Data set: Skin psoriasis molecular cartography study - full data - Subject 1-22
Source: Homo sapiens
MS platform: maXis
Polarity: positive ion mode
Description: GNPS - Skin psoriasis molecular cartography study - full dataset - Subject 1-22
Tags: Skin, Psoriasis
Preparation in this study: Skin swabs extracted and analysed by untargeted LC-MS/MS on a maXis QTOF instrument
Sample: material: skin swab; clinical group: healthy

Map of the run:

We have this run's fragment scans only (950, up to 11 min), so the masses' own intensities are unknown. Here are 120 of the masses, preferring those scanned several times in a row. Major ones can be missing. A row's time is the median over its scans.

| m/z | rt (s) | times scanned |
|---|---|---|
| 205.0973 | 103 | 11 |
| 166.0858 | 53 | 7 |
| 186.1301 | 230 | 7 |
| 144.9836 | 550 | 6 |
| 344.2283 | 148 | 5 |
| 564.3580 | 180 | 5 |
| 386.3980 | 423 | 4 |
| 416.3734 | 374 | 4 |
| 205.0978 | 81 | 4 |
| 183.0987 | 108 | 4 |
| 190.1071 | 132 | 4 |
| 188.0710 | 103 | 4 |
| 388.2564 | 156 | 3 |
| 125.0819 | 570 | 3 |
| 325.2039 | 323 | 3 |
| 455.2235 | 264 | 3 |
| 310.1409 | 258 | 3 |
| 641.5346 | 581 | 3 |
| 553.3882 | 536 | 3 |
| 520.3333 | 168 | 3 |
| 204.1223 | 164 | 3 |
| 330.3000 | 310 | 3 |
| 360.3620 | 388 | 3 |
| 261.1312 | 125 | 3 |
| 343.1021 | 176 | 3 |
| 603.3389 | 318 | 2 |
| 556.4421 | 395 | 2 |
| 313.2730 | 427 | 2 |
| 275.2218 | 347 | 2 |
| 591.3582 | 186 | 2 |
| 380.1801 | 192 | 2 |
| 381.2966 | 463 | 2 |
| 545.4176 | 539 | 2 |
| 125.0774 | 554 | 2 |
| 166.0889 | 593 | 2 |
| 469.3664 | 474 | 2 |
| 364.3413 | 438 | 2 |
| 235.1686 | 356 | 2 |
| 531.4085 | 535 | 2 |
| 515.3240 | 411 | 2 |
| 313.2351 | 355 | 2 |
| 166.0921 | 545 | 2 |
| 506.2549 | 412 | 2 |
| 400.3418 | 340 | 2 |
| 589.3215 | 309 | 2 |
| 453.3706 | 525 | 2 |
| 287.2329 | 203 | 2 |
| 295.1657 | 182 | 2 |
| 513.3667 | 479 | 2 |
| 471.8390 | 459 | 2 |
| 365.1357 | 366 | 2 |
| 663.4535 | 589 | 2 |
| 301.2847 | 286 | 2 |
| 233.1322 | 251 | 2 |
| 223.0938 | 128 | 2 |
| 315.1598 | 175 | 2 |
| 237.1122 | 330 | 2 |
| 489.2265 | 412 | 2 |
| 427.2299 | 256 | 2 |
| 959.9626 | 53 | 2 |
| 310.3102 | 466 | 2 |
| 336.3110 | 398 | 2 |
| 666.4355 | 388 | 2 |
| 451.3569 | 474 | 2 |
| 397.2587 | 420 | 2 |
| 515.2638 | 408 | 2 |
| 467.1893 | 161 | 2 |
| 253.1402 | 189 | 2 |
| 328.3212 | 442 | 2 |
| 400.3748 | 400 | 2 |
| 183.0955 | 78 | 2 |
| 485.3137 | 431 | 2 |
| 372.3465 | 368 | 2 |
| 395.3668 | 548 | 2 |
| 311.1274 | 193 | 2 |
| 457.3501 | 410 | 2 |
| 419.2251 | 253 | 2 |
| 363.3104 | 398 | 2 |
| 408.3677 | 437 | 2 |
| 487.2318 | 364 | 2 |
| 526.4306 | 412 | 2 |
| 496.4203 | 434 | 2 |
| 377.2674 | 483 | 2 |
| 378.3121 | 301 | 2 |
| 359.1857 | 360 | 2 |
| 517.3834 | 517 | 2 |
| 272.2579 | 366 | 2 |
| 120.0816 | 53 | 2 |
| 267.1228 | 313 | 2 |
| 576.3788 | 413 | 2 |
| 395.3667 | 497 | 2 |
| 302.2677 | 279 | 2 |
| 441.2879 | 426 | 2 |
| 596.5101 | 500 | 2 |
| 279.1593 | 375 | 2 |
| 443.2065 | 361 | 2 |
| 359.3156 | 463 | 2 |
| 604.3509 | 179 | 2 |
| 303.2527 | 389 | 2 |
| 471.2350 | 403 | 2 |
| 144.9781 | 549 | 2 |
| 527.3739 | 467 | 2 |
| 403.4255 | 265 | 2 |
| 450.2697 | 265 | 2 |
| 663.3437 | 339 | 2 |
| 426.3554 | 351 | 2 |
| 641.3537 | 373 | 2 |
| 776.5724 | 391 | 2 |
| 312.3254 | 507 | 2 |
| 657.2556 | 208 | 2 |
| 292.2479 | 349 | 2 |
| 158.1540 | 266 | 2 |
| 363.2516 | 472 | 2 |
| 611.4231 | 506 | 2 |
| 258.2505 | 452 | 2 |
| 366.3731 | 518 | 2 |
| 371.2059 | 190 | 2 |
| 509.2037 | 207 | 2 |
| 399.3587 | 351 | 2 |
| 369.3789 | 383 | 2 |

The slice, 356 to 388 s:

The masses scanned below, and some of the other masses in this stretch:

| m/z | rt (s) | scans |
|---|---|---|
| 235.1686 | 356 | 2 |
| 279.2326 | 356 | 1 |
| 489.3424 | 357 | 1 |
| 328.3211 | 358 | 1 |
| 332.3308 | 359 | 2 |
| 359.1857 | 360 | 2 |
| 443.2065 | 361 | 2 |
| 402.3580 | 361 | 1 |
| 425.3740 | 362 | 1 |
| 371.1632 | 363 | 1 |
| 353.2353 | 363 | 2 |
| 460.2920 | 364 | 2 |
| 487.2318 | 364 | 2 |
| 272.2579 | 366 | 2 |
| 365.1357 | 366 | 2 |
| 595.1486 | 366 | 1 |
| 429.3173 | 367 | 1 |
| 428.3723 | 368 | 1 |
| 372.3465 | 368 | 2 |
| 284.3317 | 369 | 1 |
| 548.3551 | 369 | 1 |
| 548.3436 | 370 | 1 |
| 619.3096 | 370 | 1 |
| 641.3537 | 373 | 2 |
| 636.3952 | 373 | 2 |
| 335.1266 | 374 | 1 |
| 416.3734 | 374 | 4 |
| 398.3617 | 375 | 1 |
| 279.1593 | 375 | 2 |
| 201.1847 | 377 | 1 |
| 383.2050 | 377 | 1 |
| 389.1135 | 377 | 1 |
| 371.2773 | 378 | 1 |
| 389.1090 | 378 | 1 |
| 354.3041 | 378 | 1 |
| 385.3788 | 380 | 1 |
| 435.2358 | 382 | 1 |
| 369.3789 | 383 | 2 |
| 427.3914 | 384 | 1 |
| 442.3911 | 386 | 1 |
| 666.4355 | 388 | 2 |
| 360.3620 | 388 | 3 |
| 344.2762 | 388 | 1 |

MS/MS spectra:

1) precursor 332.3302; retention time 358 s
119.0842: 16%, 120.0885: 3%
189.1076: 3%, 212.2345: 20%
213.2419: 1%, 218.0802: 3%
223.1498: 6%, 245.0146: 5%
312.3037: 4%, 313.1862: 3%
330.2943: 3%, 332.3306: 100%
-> Best ion formula, uncertain: C23H42N+.

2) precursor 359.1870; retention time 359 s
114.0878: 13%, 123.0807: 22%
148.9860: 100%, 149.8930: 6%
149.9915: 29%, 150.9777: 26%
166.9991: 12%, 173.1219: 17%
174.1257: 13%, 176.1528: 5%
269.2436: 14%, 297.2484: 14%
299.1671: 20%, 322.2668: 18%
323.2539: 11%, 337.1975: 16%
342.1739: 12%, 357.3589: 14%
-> Ion formula C16H32NaO5S+; adduct and structure open. A better scan would help confirm this.

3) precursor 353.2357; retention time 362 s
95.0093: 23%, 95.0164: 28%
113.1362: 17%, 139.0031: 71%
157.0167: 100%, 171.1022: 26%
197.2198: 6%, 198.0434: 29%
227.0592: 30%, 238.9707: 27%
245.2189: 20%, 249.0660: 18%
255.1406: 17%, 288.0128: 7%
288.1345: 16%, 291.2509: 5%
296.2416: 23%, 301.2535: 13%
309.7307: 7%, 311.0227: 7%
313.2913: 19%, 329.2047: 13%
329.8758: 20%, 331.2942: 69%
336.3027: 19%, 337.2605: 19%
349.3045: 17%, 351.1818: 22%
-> Best ion formula, uncertain: C17H37O5S+. Some main peaks are unassigned, so the spectrum may be mixed.

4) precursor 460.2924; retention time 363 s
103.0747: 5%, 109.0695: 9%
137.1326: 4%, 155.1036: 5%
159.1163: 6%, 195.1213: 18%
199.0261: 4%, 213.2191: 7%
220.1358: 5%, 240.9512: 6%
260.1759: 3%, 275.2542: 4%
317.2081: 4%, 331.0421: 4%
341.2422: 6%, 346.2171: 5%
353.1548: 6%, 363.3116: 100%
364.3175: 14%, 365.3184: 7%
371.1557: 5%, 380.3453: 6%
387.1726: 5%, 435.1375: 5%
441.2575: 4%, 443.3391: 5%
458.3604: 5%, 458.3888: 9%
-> Tentatively CCCCCCCCCCCCOCCOCCOCCOCCOS(=O)(=O)O or a related isomer (C20H42O8S, [M+NH4]+). (p = 0.59). Likely class: Organic sulfuric acids and derivatives. A better scan would help confirm this.
Peak assignments:
103.0747 C5H11O2+
137.1326 C10H17+
159.1163 C12H15+
199.0261 C5H11O6S+
220.1358 C10H22NO2S+
363.3116 C20H43O5+ (H3NO3S lost)

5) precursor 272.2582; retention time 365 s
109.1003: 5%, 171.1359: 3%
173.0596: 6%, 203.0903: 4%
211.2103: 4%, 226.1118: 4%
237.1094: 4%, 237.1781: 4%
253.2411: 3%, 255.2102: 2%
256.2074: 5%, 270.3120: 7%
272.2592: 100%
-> Best ion formula, uncertain: C16H34NO2+.

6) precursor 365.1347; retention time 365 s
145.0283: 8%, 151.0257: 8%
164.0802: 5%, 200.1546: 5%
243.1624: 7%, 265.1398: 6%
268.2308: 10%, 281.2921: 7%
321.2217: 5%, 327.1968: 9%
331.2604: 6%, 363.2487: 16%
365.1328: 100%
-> Best ion formula, uncertain: C20H22NaO5+. A better scan would help confirm this.

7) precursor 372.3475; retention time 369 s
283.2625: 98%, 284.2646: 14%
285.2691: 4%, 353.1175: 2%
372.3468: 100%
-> Ion formula C22H46NO3+; adduct and structure open. (p = 0.98).
Peak assignments:
283.2625 C18H35O2+ (C4H11NO lost)
372.3468 C22H46NO3+ precursor

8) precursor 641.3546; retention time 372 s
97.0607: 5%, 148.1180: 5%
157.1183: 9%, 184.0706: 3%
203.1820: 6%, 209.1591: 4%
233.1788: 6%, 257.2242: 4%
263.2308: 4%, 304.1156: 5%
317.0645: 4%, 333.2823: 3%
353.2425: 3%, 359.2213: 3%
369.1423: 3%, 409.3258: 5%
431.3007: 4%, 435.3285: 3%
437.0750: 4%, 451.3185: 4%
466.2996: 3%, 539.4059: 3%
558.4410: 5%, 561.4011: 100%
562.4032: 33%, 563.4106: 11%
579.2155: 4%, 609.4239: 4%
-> Likely formula C28H58O12S ([M+Na]+, ion C28H58NaO12S+). This ion alone may not settle the call. (p = 0.81).
Peak assignments:
203.1820 C12H27S+
409.3258 C23H46NaO4+
561.4011 C28H58NaO9+ (SO3 lost)

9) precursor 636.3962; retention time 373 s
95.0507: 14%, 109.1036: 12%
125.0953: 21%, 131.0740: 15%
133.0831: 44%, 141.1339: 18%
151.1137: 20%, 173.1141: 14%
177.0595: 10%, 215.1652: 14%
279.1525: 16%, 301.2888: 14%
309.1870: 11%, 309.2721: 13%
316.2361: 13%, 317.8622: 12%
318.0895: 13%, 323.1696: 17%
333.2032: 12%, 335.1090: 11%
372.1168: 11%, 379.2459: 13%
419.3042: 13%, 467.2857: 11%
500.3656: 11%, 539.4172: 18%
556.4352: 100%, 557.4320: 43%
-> Appears at about the same time as scan 8, and the two masses fit one molecule, C28H58O12S, as [M+Na]+ there and [M+NH4]+ here. The ion is then C28H62NO12S+.

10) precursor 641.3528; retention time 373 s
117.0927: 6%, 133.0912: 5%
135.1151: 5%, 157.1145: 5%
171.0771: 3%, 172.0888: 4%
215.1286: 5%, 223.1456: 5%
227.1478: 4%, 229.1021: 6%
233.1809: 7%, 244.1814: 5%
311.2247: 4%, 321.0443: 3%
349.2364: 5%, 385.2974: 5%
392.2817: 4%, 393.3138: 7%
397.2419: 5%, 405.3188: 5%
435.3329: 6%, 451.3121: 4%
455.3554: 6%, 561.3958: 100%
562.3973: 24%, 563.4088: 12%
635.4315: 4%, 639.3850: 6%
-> Likely formula C28H58O12S ([M+Na]+, ion C28H58NaO12S+). This ion alone may not settle the call. (p = 0.79).
Peak assignments:
215.1286 C11H19O4+
397.2419 C18H37O9+
435.3329 C23H47O7+
561.3958 C28H58NaO9+ (SO3 lost)

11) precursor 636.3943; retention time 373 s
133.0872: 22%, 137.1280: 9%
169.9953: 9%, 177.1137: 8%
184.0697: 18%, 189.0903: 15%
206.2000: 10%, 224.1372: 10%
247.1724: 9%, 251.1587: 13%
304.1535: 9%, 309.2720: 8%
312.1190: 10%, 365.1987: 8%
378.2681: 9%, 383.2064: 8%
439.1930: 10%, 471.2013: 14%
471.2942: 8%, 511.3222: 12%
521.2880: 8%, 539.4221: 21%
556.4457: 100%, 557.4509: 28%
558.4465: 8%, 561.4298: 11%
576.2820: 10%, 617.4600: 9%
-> Appears at about the same time as scan 8, and the two masses fit one molecule, C28H58O12S, as [M+Na]+ there and [M+NH4]+ here. That would make the ion C28H62NO12S+.

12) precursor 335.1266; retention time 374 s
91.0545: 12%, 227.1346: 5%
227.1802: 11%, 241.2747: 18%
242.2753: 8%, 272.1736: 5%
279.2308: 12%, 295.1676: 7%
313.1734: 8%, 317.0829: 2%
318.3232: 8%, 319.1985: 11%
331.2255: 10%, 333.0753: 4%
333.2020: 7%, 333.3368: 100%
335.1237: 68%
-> Best ion formula, uncertain: C19H20NaO4+. Some main peaks are unassigned, so the spectrum may be mixed.

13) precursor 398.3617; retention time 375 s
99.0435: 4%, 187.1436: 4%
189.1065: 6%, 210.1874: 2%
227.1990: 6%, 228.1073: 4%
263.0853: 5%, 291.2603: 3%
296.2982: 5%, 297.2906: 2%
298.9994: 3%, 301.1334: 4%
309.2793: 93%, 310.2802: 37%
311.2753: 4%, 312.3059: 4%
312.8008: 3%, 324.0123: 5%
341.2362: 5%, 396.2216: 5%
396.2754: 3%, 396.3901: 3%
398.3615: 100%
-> Ion formula C24H48NO3+; adduct and structure open. A better scan would help confirm this. (p = 0.91).
Peak assignments:
99.0435 C5H7O2+
227.1990 C14H27O2+
309.2793 C20H37O2+ (C4H11NO lost)
398.3615 C24H48NO3+ precursor

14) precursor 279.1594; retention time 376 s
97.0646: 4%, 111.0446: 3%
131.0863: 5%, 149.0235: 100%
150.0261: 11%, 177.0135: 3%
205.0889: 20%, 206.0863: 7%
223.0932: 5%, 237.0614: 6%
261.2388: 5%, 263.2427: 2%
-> Likely formula C16H22O4 ([M+H]+, ion C16H23O4+). (p = 0.82). Likely class: Benzene and substituted derivatives. A better scan would help confirm this.
Peak assignments:
97.0646 C6H9O+
131.0863 C10H11+
149.0235 C8H5O3+

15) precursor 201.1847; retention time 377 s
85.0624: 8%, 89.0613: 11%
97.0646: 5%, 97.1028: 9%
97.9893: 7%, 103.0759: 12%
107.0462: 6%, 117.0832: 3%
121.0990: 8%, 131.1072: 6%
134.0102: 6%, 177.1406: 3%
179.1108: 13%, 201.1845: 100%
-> Likely formula C12H24O2 ([M+H]+, ion C12H25O2+).

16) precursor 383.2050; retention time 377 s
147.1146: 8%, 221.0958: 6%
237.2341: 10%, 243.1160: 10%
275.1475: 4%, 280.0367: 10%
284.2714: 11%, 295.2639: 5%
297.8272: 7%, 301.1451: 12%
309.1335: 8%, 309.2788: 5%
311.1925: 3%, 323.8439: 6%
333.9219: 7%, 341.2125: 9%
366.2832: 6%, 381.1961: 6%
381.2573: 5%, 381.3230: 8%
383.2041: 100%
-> Best ion formula, uncertain: C18H32NaO7+. A better scan would help confirm this.

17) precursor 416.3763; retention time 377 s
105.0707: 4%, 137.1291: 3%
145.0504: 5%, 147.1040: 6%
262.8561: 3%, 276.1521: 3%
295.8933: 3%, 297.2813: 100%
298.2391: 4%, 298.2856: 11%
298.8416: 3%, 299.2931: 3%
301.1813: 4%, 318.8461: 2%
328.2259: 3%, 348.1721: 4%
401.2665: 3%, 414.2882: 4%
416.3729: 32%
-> Best ion formula, uncertain: C24H50NO4+. A better scan would help confirm this.

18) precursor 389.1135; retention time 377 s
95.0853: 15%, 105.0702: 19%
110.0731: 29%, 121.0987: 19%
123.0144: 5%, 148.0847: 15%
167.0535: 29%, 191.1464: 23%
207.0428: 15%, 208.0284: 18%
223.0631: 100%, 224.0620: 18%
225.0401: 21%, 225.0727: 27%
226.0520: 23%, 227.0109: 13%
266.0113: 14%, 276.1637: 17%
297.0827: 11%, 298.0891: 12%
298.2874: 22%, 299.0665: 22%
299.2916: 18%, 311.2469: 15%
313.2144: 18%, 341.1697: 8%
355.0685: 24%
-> Best ion formula, uncertain: C22H17N2O5+.

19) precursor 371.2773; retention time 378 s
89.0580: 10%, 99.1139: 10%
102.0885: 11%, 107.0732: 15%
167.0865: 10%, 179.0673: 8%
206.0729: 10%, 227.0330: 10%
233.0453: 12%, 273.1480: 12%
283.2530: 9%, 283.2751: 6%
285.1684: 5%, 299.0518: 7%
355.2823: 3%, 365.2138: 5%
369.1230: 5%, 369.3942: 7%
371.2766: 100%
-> Best ion formula, uncertain: C19H40NaO5+. This ion alone may not settle the call.

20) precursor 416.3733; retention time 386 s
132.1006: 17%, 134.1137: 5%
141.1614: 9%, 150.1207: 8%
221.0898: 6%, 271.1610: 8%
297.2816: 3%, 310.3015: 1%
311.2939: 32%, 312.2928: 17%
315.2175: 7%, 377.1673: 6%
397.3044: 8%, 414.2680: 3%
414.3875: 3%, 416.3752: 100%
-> Best ion formula, uncertain: C24H50NO4+.

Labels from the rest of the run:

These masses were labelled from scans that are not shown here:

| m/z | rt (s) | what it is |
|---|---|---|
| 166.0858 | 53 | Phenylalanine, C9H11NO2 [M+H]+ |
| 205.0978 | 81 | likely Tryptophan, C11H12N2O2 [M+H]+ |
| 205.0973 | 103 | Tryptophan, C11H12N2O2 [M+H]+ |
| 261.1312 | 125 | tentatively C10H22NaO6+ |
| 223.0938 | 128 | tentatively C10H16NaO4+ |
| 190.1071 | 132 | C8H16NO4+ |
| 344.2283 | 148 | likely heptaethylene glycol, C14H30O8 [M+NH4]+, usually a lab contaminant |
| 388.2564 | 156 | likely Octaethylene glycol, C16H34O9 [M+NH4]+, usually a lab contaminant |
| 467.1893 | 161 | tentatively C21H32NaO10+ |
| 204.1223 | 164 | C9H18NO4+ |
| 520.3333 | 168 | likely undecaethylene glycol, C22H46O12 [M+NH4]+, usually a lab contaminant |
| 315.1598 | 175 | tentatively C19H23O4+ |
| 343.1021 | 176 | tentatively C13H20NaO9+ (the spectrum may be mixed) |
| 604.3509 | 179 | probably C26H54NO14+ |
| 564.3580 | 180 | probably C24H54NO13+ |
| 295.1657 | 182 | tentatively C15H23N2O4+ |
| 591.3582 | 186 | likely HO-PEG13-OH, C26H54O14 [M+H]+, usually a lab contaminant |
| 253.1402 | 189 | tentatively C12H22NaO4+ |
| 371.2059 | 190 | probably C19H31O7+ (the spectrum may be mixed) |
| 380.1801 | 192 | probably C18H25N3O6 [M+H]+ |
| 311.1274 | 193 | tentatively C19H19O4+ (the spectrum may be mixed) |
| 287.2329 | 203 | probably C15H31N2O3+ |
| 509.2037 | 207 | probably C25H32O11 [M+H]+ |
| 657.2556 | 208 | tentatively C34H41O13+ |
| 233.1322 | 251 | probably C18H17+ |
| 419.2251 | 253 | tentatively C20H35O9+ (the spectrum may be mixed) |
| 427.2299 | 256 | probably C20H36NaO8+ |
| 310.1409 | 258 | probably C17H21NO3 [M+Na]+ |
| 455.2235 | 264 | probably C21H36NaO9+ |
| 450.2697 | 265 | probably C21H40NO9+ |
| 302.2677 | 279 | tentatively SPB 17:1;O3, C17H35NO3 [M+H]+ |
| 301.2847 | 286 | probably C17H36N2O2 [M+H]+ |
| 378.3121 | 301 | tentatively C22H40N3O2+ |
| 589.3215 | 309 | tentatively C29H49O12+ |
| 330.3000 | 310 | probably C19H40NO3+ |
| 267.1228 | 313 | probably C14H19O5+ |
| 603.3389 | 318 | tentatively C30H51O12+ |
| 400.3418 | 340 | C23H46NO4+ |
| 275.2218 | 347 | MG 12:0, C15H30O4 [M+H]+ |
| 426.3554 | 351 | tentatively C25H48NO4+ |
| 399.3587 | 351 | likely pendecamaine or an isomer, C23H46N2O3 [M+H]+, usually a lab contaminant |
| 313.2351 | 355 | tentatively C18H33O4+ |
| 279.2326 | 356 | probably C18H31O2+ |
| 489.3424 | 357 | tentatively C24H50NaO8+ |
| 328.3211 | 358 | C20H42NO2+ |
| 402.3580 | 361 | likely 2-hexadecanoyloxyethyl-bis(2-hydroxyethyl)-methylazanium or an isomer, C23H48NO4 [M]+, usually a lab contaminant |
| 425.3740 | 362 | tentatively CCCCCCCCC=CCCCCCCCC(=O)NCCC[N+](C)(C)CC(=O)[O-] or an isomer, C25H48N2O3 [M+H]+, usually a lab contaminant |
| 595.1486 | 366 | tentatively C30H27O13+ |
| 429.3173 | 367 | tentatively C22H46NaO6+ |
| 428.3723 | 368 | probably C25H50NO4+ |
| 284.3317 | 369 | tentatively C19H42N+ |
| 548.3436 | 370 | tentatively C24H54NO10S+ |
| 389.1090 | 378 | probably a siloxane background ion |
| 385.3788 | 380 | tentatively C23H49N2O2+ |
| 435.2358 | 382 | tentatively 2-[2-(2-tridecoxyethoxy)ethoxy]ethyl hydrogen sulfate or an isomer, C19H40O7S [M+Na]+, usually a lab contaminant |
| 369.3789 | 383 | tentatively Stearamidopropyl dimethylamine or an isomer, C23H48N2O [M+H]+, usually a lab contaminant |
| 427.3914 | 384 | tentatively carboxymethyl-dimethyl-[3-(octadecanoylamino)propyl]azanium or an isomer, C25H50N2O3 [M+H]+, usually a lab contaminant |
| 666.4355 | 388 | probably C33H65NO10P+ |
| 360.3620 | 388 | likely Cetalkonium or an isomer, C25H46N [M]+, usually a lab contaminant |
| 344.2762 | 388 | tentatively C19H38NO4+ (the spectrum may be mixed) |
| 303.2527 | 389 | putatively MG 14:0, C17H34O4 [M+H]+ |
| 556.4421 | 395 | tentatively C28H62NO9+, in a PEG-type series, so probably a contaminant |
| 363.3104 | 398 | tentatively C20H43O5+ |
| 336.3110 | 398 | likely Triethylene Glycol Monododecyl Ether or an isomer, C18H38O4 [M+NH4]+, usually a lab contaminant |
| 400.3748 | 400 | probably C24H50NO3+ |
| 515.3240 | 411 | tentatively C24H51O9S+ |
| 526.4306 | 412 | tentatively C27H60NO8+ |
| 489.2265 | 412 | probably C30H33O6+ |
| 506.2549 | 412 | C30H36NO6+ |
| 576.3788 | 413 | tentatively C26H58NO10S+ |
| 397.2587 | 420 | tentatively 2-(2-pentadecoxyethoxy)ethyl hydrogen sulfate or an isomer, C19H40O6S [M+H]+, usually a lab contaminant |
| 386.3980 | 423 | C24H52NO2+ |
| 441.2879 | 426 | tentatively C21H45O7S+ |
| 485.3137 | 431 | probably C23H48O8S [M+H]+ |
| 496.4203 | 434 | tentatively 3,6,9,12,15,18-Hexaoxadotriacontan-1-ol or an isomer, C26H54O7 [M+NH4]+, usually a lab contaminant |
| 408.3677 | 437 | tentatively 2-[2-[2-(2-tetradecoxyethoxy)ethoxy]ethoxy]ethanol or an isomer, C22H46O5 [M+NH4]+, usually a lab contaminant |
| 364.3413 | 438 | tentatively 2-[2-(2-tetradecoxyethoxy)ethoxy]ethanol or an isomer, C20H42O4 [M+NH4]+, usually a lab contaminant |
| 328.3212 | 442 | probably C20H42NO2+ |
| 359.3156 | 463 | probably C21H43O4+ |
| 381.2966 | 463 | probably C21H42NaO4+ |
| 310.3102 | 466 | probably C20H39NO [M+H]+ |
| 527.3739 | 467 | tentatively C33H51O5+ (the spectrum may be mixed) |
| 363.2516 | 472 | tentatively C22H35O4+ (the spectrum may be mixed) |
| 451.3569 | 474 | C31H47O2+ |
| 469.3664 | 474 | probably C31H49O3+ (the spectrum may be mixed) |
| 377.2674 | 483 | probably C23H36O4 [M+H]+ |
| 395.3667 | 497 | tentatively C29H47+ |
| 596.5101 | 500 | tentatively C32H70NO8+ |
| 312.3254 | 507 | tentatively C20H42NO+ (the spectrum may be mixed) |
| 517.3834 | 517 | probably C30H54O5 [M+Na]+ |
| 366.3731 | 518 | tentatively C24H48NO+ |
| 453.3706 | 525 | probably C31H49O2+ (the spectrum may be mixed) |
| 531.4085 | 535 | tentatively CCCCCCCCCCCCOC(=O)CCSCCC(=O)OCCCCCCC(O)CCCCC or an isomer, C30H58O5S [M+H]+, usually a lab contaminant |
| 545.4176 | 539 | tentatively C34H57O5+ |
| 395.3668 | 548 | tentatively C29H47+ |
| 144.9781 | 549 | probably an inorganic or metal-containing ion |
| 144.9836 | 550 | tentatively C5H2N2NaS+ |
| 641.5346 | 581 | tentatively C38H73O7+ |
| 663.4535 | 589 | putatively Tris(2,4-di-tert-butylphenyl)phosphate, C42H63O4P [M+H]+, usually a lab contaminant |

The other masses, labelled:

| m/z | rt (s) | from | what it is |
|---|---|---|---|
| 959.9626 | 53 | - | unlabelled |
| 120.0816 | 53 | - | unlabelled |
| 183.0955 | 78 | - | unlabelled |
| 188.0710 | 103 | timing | probably [M+H-NH3]+ of the molecule that gives 205.0973 (Tryptophan) |
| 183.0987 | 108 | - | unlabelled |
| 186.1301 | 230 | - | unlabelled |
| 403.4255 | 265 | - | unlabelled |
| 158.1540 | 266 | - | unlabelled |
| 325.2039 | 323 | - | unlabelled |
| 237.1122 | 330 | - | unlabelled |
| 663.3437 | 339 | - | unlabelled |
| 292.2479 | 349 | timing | probably [M+NH4]+ of the molecule that gives 275.2218 (MG 12:0) |
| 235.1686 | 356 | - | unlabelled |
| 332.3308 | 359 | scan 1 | tentatively C23H42N+ |
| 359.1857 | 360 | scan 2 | probably C16H32NaO5S+ |
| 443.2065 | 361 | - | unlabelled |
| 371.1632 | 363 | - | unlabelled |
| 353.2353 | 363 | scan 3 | tentatively C17H37O5S+ (the spectrum may be mixed) |
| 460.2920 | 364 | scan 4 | tentatively CCCCCCCCCCCCOCCOCCOCCOCCOS(=O)(=O)O or an isomer, C20H42O8S [M+NH4]+, usually a lab contaminant |
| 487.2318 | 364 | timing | probably [M+2Na-H]+ of the molecule that gives 460.2920 (tentatively CCCCCCCCCCCCOCCOCCOCCOCCOS(=O)(=O)O or an isomer), usually a lab contaminant |
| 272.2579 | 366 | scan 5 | tentatively C16H34NO2+ |
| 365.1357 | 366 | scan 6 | tentatively C20H22NaO5+ |
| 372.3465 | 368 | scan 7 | C22H46NO3+ |
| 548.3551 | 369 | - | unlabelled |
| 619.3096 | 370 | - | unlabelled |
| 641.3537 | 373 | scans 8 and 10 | probably C28H58O12S [M+Na]+ |
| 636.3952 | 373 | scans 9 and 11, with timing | probably [M+NH4]+ of the molecule that gives 641.3537 (C28H58O12S) |
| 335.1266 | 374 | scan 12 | tentatively C19H20NaO4+ (the spectrum may be mixed) |
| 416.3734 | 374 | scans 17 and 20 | tentatively C24H50NO4+ |
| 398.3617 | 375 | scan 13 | probably C24H48NO3+ |
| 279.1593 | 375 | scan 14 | probably C16H22O4 [M+H]+ |
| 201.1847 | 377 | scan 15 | probably C12H24O2 [M+H]+ |
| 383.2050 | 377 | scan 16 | tentatively C18H32NaO7+ |
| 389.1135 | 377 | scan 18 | tentatively C22H17N2O5+ |
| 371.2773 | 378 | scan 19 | tentatively C19H40NaO5+ |
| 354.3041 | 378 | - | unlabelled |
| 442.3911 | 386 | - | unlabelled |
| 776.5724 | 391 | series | probably an ethoxylated polymer, in a series with steps of C2H4O |
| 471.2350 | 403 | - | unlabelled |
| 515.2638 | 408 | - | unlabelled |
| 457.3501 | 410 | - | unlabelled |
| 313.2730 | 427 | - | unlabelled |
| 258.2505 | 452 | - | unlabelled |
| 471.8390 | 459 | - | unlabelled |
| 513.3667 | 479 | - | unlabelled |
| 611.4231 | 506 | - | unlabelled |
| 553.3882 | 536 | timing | probably [M+Na]+ of the molecule that gives 531.4085 (tentatively CCCCCCCCCCCCOC(=O)CCSCCC(=O)OCCCCCCC(O)CCCCC or an isomer), usually a lab contaminant |
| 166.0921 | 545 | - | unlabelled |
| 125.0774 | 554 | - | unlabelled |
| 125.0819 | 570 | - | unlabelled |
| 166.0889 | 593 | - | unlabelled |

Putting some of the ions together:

- At 103 s, 2 masses probably come from one molecule, Tryptophan (C11H12N2O2): 205.0973 [M+H]+ and 188.0710 [M+H-NH3]+.
- At 347 s, 2 masses probably come from one molecule, MG 12:0 (C15H30O4): 275.2218 [M+H]+ and 292.2479 [M+NH4]+.
- At 364 s, 2 masses probably come from one molecule, tentatively CCCCCCCCCCCCOCCOCCOCCOCCOS(=O)(=O)O or an isomer (C20H42O8S), usually a lab contaminant: 460.2920 [M+NH4]+ and 487.2318 [M+2Na-H]+.
- At 373 s, 2 masses probably come from one molecule, C28H58O12S: 641.3537 [M+Na]+ and 636.3952 [M+NH4]+.
- At 535 s, 2 masses probably come from one molecule, tentatively CCCCCCCCCCCCOC(=O)CCSCCC(=O)OCCCCCCC(O)CCCCC or an isomer (C30H58O5S), usually a lab contaminant: 531.4085 [M+H]+ and 553.3882 [M+Na]+.